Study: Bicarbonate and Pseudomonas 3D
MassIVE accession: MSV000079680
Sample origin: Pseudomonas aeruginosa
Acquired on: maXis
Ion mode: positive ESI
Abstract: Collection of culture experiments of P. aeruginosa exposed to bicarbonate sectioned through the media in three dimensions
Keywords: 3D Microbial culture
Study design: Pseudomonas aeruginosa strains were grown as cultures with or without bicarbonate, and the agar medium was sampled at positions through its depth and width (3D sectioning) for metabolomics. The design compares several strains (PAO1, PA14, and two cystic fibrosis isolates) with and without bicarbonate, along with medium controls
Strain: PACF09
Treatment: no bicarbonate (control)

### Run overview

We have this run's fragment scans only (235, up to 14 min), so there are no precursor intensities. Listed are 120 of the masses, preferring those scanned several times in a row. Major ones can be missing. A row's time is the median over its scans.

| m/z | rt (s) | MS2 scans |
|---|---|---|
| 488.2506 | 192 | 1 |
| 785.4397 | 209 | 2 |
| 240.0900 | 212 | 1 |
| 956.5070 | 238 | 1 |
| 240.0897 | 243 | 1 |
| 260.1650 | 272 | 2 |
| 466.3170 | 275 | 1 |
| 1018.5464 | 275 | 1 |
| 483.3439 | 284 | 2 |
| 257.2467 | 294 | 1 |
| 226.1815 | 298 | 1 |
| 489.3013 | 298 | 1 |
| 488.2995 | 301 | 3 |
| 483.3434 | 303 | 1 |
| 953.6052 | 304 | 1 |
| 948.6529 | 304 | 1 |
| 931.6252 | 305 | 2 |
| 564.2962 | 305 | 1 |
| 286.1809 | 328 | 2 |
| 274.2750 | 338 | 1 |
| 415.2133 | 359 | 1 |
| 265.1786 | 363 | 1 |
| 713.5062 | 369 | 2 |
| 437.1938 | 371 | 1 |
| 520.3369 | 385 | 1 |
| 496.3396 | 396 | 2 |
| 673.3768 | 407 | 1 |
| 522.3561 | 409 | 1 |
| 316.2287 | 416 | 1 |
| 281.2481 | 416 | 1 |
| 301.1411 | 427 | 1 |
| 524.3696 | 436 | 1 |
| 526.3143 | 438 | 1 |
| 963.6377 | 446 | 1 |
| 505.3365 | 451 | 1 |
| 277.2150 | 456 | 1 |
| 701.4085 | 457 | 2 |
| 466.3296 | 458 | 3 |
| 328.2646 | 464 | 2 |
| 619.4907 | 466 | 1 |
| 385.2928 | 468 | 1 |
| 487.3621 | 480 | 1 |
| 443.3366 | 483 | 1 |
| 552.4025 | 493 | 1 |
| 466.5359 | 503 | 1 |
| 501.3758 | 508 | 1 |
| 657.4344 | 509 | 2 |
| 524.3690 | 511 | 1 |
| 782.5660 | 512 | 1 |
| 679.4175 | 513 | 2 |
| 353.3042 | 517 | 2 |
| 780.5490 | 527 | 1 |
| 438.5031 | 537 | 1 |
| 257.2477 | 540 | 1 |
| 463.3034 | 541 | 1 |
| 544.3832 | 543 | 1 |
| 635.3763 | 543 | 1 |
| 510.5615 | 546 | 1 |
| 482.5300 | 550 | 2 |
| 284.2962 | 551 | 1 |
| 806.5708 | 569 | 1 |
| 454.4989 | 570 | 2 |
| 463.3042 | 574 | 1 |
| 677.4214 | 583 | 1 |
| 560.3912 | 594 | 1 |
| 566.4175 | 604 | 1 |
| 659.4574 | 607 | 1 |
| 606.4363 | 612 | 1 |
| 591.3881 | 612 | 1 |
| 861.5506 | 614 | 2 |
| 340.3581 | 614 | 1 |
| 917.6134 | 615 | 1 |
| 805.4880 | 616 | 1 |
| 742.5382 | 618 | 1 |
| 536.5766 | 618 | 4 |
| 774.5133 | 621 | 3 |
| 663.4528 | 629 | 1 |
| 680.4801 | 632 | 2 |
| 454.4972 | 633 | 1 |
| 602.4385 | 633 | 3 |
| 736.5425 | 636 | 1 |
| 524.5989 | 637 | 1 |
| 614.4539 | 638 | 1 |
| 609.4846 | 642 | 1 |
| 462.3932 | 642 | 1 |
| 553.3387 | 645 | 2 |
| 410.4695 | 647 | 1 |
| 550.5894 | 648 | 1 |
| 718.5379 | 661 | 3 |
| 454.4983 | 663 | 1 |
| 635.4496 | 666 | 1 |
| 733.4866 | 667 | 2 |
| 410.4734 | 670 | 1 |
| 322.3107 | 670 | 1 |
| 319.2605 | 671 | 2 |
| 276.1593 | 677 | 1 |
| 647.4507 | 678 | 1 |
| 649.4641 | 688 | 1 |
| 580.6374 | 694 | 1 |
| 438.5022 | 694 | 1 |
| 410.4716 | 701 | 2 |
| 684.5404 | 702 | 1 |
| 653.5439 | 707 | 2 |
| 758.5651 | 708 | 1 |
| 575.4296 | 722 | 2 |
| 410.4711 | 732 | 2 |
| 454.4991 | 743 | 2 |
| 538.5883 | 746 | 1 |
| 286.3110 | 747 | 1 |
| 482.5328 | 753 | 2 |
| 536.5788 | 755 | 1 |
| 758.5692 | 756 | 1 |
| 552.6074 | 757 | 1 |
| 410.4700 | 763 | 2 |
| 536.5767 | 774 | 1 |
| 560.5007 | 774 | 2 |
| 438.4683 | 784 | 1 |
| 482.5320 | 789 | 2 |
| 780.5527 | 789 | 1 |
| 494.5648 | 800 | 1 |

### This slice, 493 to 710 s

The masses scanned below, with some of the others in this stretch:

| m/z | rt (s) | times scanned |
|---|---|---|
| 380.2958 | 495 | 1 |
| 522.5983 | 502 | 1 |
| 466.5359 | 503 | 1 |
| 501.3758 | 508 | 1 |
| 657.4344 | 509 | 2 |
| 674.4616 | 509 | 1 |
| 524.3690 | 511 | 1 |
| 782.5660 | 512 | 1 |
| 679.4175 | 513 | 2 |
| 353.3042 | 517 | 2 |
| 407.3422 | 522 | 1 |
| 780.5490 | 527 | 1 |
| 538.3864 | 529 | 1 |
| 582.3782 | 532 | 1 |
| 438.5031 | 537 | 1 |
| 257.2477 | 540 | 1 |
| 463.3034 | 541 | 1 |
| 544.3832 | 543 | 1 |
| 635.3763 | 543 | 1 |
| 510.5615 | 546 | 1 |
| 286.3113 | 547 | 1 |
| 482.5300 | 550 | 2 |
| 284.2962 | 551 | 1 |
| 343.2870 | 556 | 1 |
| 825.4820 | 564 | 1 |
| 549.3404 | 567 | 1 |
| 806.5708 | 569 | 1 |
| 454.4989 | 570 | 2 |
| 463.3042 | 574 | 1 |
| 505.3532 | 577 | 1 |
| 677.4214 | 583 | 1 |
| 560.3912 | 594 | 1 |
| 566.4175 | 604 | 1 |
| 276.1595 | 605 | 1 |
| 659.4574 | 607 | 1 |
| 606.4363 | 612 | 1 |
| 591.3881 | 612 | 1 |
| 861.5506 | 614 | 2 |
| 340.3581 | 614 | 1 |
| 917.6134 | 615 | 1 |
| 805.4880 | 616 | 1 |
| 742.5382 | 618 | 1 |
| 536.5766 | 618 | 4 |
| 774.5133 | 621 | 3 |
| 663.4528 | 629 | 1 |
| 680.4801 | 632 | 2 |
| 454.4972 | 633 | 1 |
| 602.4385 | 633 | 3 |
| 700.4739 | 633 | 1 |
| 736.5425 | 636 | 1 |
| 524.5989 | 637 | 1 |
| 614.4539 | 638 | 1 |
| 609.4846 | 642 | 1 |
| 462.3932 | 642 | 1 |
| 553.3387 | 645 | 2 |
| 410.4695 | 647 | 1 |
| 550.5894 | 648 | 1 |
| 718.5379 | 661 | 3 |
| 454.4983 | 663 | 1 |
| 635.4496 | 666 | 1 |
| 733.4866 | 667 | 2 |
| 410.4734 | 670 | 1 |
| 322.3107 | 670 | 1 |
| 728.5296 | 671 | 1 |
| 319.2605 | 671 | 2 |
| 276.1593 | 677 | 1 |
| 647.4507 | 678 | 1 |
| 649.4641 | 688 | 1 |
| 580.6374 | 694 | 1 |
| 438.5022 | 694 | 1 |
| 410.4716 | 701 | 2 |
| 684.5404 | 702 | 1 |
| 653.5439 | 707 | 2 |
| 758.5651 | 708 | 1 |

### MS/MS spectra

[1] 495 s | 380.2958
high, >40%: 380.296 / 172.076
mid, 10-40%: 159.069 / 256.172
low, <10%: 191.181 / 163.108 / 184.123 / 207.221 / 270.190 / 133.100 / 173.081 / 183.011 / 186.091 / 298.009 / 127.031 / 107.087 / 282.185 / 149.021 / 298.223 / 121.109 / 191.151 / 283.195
Tentative composition C26H38NO+. This scan alone may not settle the call.

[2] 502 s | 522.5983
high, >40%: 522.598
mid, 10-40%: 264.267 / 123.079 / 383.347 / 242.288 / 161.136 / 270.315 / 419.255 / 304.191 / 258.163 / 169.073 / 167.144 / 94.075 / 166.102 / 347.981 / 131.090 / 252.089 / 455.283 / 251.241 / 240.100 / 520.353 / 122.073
Tentative composition C36H76N+. Much of the strong signal is not assigned to this ion.

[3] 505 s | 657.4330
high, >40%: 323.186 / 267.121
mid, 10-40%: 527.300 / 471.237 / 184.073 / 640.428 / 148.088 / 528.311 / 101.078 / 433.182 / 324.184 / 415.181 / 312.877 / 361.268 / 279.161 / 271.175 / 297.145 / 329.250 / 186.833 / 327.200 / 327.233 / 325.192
C39H61O8+; most likely C39H60O8 as [M+H]+. No structure assigned. This scan alone may not settle the call.
Chance of each structure for C39H60O8 [M+H]+:
- CC(C)(C)c1cc(CCC(=O)OCC(CO)(CO)COC(=O)CCc2cc(C(C)(C)C)c(O)c(C(C)(C)C)c2)cc(C(C)(C)C)c1O: 0.45
- CC(C)(C)c1cc(CCC(=O)OCC(C)(COC(=O)CCc2cc(C(C)(C)C)c(O)c(C(C)(C)C)c2)C(O)O)cc(C(C)(C)C)c1O: 0.05
- something else: 0.50
Peaks:
- 148.088 C10H12O+•
- 267.121 C14H19O5+
- 323.186 C18H27O5+
- 327.200 C14H31O8+
- 327.233 C22H31O2+
- 329.250 C22H33O2+
- 433.182 C23H29O8+
- 471.237 C27H35O7+
- 527.300 C31H43O7+
- 528.311 C31H44O7+•
- 640.428 C39H60O7+•

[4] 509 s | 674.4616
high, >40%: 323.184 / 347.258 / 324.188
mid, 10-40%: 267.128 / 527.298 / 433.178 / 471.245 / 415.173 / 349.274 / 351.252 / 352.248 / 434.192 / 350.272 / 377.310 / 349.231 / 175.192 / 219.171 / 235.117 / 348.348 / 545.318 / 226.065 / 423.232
Appears at about the same time as scan 3, and together they fit one molecule, C39H60O8, as [M+H]+ there and [M+NH4]+ here. The ion is then C39H64NO8+.

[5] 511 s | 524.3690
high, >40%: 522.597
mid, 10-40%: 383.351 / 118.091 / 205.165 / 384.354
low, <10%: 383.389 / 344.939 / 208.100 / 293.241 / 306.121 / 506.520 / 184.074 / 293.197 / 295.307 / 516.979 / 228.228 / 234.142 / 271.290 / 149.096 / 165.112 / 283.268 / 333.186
Tentative composition C26H55NO7P+. This scan alone may not settle the call. Much of the strong signal is not assigned to this ion.

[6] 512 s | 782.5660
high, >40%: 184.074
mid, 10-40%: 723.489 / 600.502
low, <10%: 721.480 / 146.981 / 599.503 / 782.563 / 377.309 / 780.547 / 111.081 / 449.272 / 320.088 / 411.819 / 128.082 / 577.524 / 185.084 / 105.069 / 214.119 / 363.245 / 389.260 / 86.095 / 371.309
C44H81NO8P+; most likely C44H80NO8P as [M+H]+. No structure assigned. Likely class: Glycerophospholipids.
Peaks:
- 86.095 C5H12N+
- 105.069 C8H9+
- 111.081 C7H11O+
- 214.119 C7H21NO4P+
- 320.088 C12H19NO7P+
- 599.503 C39H67O4+
- 723.489 C41H72O8P+ (loss of C3H9N)
- 782.563 precursor

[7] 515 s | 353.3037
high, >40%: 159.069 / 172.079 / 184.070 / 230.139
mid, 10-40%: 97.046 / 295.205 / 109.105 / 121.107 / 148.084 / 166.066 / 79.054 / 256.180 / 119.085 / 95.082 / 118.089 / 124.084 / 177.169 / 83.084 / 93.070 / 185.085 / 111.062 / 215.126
Low-mass fragments fit 119.085 C9H11+, 93.070 C7H9+, 83.084 C6H11+, 79.054 C6H7+.

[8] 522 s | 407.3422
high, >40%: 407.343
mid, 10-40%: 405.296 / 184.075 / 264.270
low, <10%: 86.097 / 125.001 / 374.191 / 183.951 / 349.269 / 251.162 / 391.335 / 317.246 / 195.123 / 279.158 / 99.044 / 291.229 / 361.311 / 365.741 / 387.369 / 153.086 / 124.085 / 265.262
Low-mass fragments fit 86.097 C5H12N+.

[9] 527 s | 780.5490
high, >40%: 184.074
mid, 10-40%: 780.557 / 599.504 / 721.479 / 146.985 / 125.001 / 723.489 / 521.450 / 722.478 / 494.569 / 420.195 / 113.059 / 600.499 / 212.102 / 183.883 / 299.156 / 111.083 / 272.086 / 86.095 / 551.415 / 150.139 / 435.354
A weak lead: PC 36:5, C44H78NO8P, [M+H]+.
Peaks:
- 86.095 C5H12N+
- 113.059 C6H9O2+
- 125.001 C2H6O4P+
- 146.985 C4H4O4P+
- 494.569 C34H72N+
- 599.504 C39H67O4+
- 600.499 C38H66NO4+
- 721.479 C41H70O8P+ (loss of C3H9N)
- 722.478 C40H69NO8P+ (loss of C4H10)
- 723.489 C41H72O8P+ (loss of C3H7N)
- 780.557 precursor

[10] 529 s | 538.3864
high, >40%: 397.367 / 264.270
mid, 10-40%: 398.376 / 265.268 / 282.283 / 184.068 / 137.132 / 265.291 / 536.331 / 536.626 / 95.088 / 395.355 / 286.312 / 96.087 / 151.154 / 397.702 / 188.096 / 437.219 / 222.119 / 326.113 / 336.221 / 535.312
Tentative composition C27H57NO7P+.

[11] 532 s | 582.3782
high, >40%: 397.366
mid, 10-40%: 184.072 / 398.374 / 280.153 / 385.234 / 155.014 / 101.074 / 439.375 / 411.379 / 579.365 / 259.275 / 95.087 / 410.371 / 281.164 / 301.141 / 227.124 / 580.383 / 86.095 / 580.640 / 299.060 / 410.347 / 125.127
A weak lead: PS O-22:0, C28H56NO9P, [M+H]+.
Peaks:
- 86.095 C5H12N+
- 184.072 C5H15NO4P+
- 280.153 C15H22NO4+
- 385.234 C17H38O7P+
- 397.366 C25H49O3+
- 439.375 C27H51O4+

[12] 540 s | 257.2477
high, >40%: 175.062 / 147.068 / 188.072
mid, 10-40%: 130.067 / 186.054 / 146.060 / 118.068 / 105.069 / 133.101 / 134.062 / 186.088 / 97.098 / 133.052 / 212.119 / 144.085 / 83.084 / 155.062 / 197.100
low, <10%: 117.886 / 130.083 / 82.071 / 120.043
Tentative composition C16H33O2+. Much of the strong signal is not assigned to this ion.

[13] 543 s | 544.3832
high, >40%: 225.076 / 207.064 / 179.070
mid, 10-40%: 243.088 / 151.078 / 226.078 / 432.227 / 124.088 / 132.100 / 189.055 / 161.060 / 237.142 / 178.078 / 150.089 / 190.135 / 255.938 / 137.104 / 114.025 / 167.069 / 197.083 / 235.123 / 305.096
Tentative composition C29H54NO8+. Another ion of the same compound would help confirm this.
Peaks:
- 161.060 C10H9O2+
- 167.069 C9H11O3+
- 178.078 C14H10+•
- 179.070 C10H11O3+
- 189.055 C11H9O3+
- 190.135 C13H18O+•
- 197.083 C13H11NO+•
- 207.064 C11H11O4+
- 225.076 C11H13O5+
- 243.088 C14H13NO3+•

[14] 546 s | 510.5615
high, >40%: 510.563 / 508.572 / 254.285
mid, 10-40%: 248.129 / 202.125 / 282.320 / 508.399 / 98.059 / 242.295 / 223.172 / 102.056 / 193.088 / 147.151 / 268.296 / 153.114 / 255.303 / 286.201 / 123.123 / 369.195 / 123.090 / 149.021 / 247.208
Tentative composition C34H72NO+. This scan alone may not settle the call. Much of the strong signal is not assigned to this ion.

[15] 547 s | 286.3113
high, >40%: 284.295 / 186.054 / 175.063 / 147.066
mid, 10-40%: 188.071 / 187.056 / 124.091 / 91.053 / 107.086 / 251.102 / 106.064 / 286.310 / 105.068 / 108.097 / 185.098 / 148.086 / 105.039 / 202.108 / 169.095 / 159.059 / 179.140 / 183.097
No annotation.

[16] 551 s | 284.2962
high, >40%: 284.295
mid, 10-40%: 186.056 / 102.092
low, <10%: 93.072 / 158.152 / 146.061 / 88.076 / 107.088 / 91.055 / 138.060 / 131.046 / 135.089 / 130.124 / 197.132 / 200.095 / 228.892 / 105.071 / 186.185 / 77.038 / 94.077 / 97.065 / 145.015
The ion is C18H38NO+. This scan alone may not settle the call.

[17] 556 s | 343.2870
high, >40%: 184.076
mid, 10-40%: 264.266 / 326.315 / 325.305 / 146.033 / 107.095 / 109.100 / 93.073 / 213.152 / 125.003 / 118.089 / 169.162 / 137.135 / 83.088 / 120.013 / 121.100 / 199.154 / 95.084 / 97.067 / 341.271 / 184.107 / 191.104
Unassigned.

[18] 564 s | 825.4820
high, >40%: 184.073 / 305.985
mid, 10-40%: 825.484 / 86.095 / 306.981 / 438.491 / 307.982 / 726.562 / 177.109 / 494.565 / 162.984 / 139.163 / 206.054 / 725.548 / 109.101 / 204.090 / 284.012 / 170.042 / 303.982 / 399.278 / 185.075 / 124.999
Low-mass fragments fit 109.101 C8H13+, 86.095 C5H12N+.

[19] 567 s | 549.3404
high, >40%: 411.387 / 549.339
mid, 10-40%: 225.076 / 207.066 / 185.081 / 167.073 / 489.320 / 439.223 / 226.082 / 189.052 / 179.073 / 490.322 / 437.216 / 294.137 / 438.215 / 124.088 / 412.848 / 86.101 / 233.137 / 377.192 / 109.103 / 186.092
Tentative composition C29H50NaO8+. This scan alone may not settle the call.

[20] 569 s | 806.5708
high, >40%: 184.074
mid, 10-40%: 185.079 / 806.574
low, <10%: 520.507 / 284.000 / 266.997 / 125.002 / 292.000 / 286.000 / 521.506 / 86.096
C46H81NO8P+; most likely C46H80NO8P as [M+H]+. No structure assigned. Likely class: Glycerophospholipids.
Peaks:
- 520.507 C34H66NO2+
- 806.574 precursor

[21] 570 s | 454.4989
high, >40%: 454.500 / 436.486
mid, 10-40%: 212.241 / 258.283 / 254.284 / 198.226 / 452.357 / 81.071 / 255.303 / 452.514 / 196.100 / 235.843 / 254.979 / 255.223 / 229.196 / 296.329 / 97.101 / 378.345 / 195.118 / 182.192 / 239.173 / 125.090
Tentative composition C30H64NO+. Much of the strong signal is not assigned to this ion.

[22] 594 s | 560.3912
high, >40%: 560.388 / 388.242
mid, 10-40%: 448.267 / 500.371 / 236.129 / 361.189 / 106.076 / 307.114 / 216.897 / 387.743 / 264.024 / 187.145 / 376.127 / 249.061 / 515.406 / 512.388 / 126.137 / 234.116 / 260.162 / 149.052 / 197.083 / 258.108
Tentative composition C31H55NNaO6+. This scan alone may not settle the call.

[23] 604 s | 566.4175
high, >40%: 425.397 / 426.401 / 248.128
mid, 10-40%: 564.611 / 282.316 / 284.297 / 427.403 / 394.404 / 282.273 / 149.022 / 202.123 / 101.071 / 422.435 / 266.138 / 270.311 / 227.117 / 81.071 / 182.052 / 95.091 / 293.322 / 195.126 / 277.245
LPE 24:0, C29H60NO7P, [M+H]+; lysophosphatidylethanolamine by its class-specific fragments. Branching and the place of the chain on the backbone are not determined.
Peaks:
- 81.071 C6H9+
- 149.022 C8H5O3+
- 195.126 C11H17NO2+•
- 202.123 C13H16NO+
- 248.128 C14H18NO3+
- 266.138 C14H20NO4+
- 282.316 C19H40N+
- 394.404 C26H52NO+
- 422.435 C28H56NO+
- 425.397 C27H53O3+

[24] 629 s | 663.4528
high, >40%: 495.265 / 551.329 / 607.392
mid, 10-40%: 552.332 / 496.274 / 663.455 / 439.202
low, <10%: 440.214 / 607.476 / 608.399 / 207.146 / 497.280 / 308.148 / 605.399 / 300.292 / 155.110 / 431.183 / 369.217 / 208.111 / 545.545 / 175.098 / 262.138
Tentative: Tris(2,4-di-tert-butylphenyl)phosphate (C42H63O4P, [M+H]+), CC(C)(C)c1ccc(OP(=O)(Oc2ccc(C(C)(C)C)cc2C(C)(C)C)Oc2ccc(C(C)(C)C)cc2C(C)(C)C)c(C(C)(C)C)c1, or a close isomer. Belongs to Organic acids and derivatives / Organic phosphoric acids and derivatives.
Peaks:
- 439.202 C26H32O4P+
- 495.265 C30H40O4P+
- 496.274 C30H41O4P+•
- 551.329 C34H48O4P+
- 607.392 C38H56O4P+ (loss of C4H8)
- 663.455 precursor

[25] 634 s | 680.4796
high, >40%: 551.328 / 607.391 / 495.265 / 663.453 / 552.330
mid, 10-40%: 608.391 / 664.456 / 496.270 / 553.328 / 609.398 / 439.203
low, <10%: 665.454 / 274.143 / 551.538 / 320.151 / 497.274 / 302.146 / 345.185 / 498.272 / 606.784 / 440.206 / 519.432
Elutes with scan 24, and the two masses fit one molecule, C42H63O4P, as [M+H]+ there and [M+NH4]+ here. [M+NH4]+ of C42H63O4P; probably Tris(2,4-di-tert-butylphenyl)phosphate, CC(C)(C)c1ccc(OP(=O)(Oc2ccc(C(C)(C)C)cc2C(C)(C)C)Oc2ccc(C(C)(C)C)cc2C(C)(C)C)c(C(C)(C)C)c1 or a near isomer. Likely class: Organic phosphoric acids and derivatives.
Chance of each structure for C42H63O4P [M+NH4]+:
- Tris(2,4-di-tert-butylphenyl)phosphate, CC(C)(C)c1ccc(OP(=O)(Oc2ccc(C(C)(C)C)cc2C(C)(C)C)Oc2ccc(C(C)(C)C)cc2C(C)(C)C)c(C(C)(C)C)c1: 0.41
- something else: 0.59
Peaks:
- 439.203 C26H32O4P+
- 495.265 C30H40O4P+
- 551.328 C34H48O4P+
- 553.328 C33H48NO4P+•
- 607.391 C38H56O4P+ (loss of C4H11N)
- 663.453 C42H64O4P+ (loss of NH3)

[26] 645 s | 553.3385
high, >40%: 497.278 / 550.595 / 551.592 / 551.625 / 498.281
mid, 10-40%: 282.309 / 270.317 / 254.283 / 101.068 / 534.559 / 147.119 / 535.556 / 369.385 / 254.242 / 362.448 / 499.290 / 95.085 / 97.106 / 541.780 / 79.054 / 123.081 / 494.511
Mass differences fit C4H8 to 497.278. Low-mass fragments fit 123.081 C8H11O+, 95.085 C7H11+.

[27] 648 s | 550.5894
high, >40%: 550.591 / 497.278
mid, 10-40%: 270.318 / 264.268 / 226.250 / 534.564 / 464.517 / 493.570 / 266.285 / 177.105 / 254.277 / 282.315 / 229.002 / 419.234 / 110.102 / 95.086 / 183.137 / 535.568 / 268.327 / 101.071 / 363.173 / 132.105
Low-mass fragments fit 101.071 C4H9N2O+, 95.086 C7H11+.

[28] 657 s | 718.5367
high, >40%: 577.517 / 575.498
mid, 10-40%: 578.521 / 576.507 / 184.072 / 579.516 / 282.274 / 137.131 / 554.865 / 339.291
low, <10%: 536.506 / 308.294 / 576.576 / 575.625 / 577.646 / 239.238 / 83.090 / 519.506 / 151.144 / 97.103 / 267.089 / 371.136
The ion is C39H77NO8P+. Likely class: Glycerophospholipids.
Peaks:
- 184.072 C5H15NO4P+
- 308.294 C20H38NO+
- 576.507 C33H71NO4P+
- 577.517 C37H69O4+

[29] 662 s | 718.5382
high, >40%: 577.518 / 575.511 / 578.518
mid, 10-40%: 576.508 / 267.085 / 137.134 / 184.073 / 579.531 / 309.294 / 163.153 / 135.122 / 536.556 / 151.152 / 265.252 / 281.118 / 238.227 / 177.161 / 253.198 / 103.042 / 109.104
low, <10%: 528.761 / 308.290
The ion is C39H77NO8P+.
Peaks:
- 103.042 C7H5N+•
- 184.073 C5H15NO4P+
- 265.252 C18H33O+
- 281.118 C18H17O3+
- 576.508 C33H71NO4P+
- 577.518 C37H69O4+
- 579.531 C37H71O4+

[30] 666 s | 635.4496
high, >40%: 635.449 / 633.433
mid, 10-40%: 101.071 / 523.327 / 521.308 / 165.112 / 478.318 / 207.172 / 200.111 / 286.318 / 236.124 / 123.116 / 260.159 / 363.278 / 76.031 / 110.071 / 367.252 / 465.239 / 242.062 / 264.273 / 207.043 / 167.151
Low-mass fragments fit 123.116 C9H15+, 101.071 C4H9N2O+.

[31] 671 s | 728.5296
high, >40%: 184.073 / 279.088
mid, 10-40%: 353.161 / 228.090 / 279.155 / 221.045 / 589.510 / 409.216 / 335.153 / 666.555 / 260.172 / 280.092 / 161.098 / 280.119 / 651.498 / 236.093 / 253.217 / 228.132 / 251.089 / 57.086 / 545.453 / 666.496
Unassigned.

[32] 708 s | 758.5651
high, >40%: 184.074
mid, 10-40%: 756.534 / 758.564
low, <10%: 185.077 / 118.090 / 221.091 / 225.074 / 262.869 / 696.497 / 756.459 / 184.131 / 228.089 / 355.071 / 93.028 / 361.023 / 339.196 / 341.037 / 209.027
phosphatidylcholine; PC 34:2; C42H80NO8P; [M+H]+.
Peaks:
- 184.074 C5H15NO4P+
- 225.074 C11H13O5+
- 758.564 precursor

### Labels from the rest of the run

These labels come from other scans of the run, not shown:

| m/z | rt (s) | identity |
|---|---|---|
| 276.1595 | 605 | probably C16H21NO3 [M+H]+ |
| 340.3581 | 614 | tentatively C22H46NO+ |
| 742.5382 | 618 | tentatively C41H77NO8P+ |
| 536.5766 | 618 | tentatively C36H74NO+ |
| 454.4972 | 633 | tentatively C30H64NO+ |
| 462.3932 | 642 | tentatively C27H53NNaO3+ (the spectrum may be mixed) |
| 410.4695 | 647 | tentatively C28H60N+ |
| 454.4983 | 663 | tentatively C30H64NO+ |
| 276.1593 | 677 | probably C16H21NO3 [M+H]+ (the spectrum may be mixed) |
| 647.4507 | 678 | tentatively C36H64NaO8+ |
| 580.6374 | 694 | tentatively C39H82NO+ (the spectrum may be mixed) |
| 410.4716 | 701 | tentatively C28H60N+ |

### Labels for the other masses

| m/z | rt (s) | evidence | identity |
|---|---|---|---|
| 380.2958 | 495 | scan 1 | tentatively C26H38NO+ |
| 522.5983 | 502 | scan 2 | tentatively C36H76N+ (the spectrum may be mixed) |
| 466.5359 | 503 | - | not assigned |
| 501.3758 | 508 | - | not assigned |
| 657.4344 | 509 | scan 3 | probably C39H60O8 [M+H]+ |
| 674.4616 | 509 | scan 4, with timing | probably [M+NH4]+ of the molecule that gives 657.4344 (C39H60O8) |
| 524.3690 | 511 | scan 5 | tentatively C26H55NO7P+ (the spectrum may be mixed) |
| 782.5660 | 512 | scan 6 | probably C44H80NO8P [M+H]+ |
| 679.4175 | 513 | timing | probably [M+Na]+ of the molecule that gives 657.4344 (C39H60O8) |
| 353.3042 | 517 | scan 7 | not assigned |
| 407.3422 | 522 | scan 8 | not assigned |
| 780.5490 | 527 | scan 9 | tentatively PC 36:5, C44H78NO8P [M+H]+ |
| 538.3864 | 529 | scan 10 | tentatively C27H57NO7P+ |
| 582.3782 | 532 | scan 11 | tentatively PS O-22:0, C28H56NO9P [M+H]+ |
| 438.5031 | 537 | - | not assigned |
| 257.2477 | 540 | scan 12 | tentatively C16H33O2+ (the spectrum may be mixed) |
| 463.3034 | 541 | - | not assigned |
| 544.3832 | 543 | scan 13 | tentatively C29H54NO8+ |
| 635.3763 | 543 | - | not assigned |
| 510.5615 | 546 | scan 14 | tentatively C34H72NO+ (the spectrum may be mixed) |
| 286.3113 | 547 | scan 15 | not assigned |
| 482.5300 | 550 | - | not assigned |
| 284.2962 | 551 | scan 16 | probably C18H38NO+ |
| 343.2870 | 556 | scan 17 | not assigned |
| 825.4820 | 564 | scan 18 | not assigned |
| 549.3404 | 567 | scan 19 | tentatively C29H50NaO8+ |
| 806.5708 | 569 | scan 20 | probably C46H80NO8P [M+H]+ |
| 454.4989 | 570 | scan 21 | tentatively C30H64NO+ (the spectrum may be mixed) |
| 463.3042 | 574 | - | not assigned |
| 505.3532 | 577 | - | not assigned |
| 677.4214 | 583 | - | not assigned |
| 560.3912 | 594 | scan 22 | tentatively C31H55NNaO6+ |
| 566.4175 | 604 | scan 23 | LPE 24:0, C29H60NO7P [M+H]+ |
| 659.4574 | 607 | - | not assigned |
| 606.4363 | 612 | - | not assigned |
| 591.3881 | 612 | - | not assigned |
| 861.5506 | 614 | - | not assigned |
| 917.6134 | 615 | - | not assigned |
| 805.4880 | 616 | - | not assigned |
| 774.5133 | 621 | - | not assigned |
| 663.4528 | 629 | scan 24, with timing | probably [M+H]+ of the molecule that gives 680.4801 (likely Tris(2,4-di-tert-butylphenyl)phosphate or an isomer), usually a lab contaminant |
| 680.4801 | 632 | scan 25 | likely Tris(2,4-di-tert-butylphenyl)phosphate or an isomer, C42H63O4P [M+NH4]+, usually a lab contaminant |
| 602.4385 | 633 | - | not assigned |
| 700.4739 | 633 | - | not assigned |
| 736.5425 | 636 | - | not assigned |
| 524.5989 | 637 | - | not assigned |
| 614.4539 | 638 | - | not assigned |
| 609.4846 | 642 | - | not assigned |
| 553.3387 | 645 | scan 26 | not assigned |
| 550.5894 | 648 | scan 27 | not assigned |
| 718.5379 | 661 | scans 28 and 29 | C39H77NO8P+ |
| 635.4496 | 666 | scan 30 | not assigned |
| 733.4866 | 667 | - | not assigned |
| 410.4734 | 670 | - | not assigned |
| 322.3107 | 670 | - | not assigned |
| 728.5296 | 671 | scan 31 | not assigned |
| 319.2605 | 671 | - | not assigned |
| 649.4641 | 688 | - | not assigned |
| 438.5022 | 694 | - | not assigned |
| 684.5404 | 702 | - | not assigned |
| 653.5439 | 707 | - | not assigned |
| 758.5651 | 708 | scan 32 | PC 34:2, C42H80NO8P [M+H]+ |

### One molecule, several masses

- At 509 s, 3 masses probably come from one molecule, C39H60O8: 657.4344 [M+H]+, 679.4175 [M+Na]+ and 674.4616 [M+NH4]+.
- At 632 s, 2 masses probably come from one molecule, likely Tris(2,4-di-tert-butylphenyl)phosphate or an isomer (C42H63O4P), usually a lab contaminant: 680.4801 [M+NH4]+ and 663.4528 [M+H]+.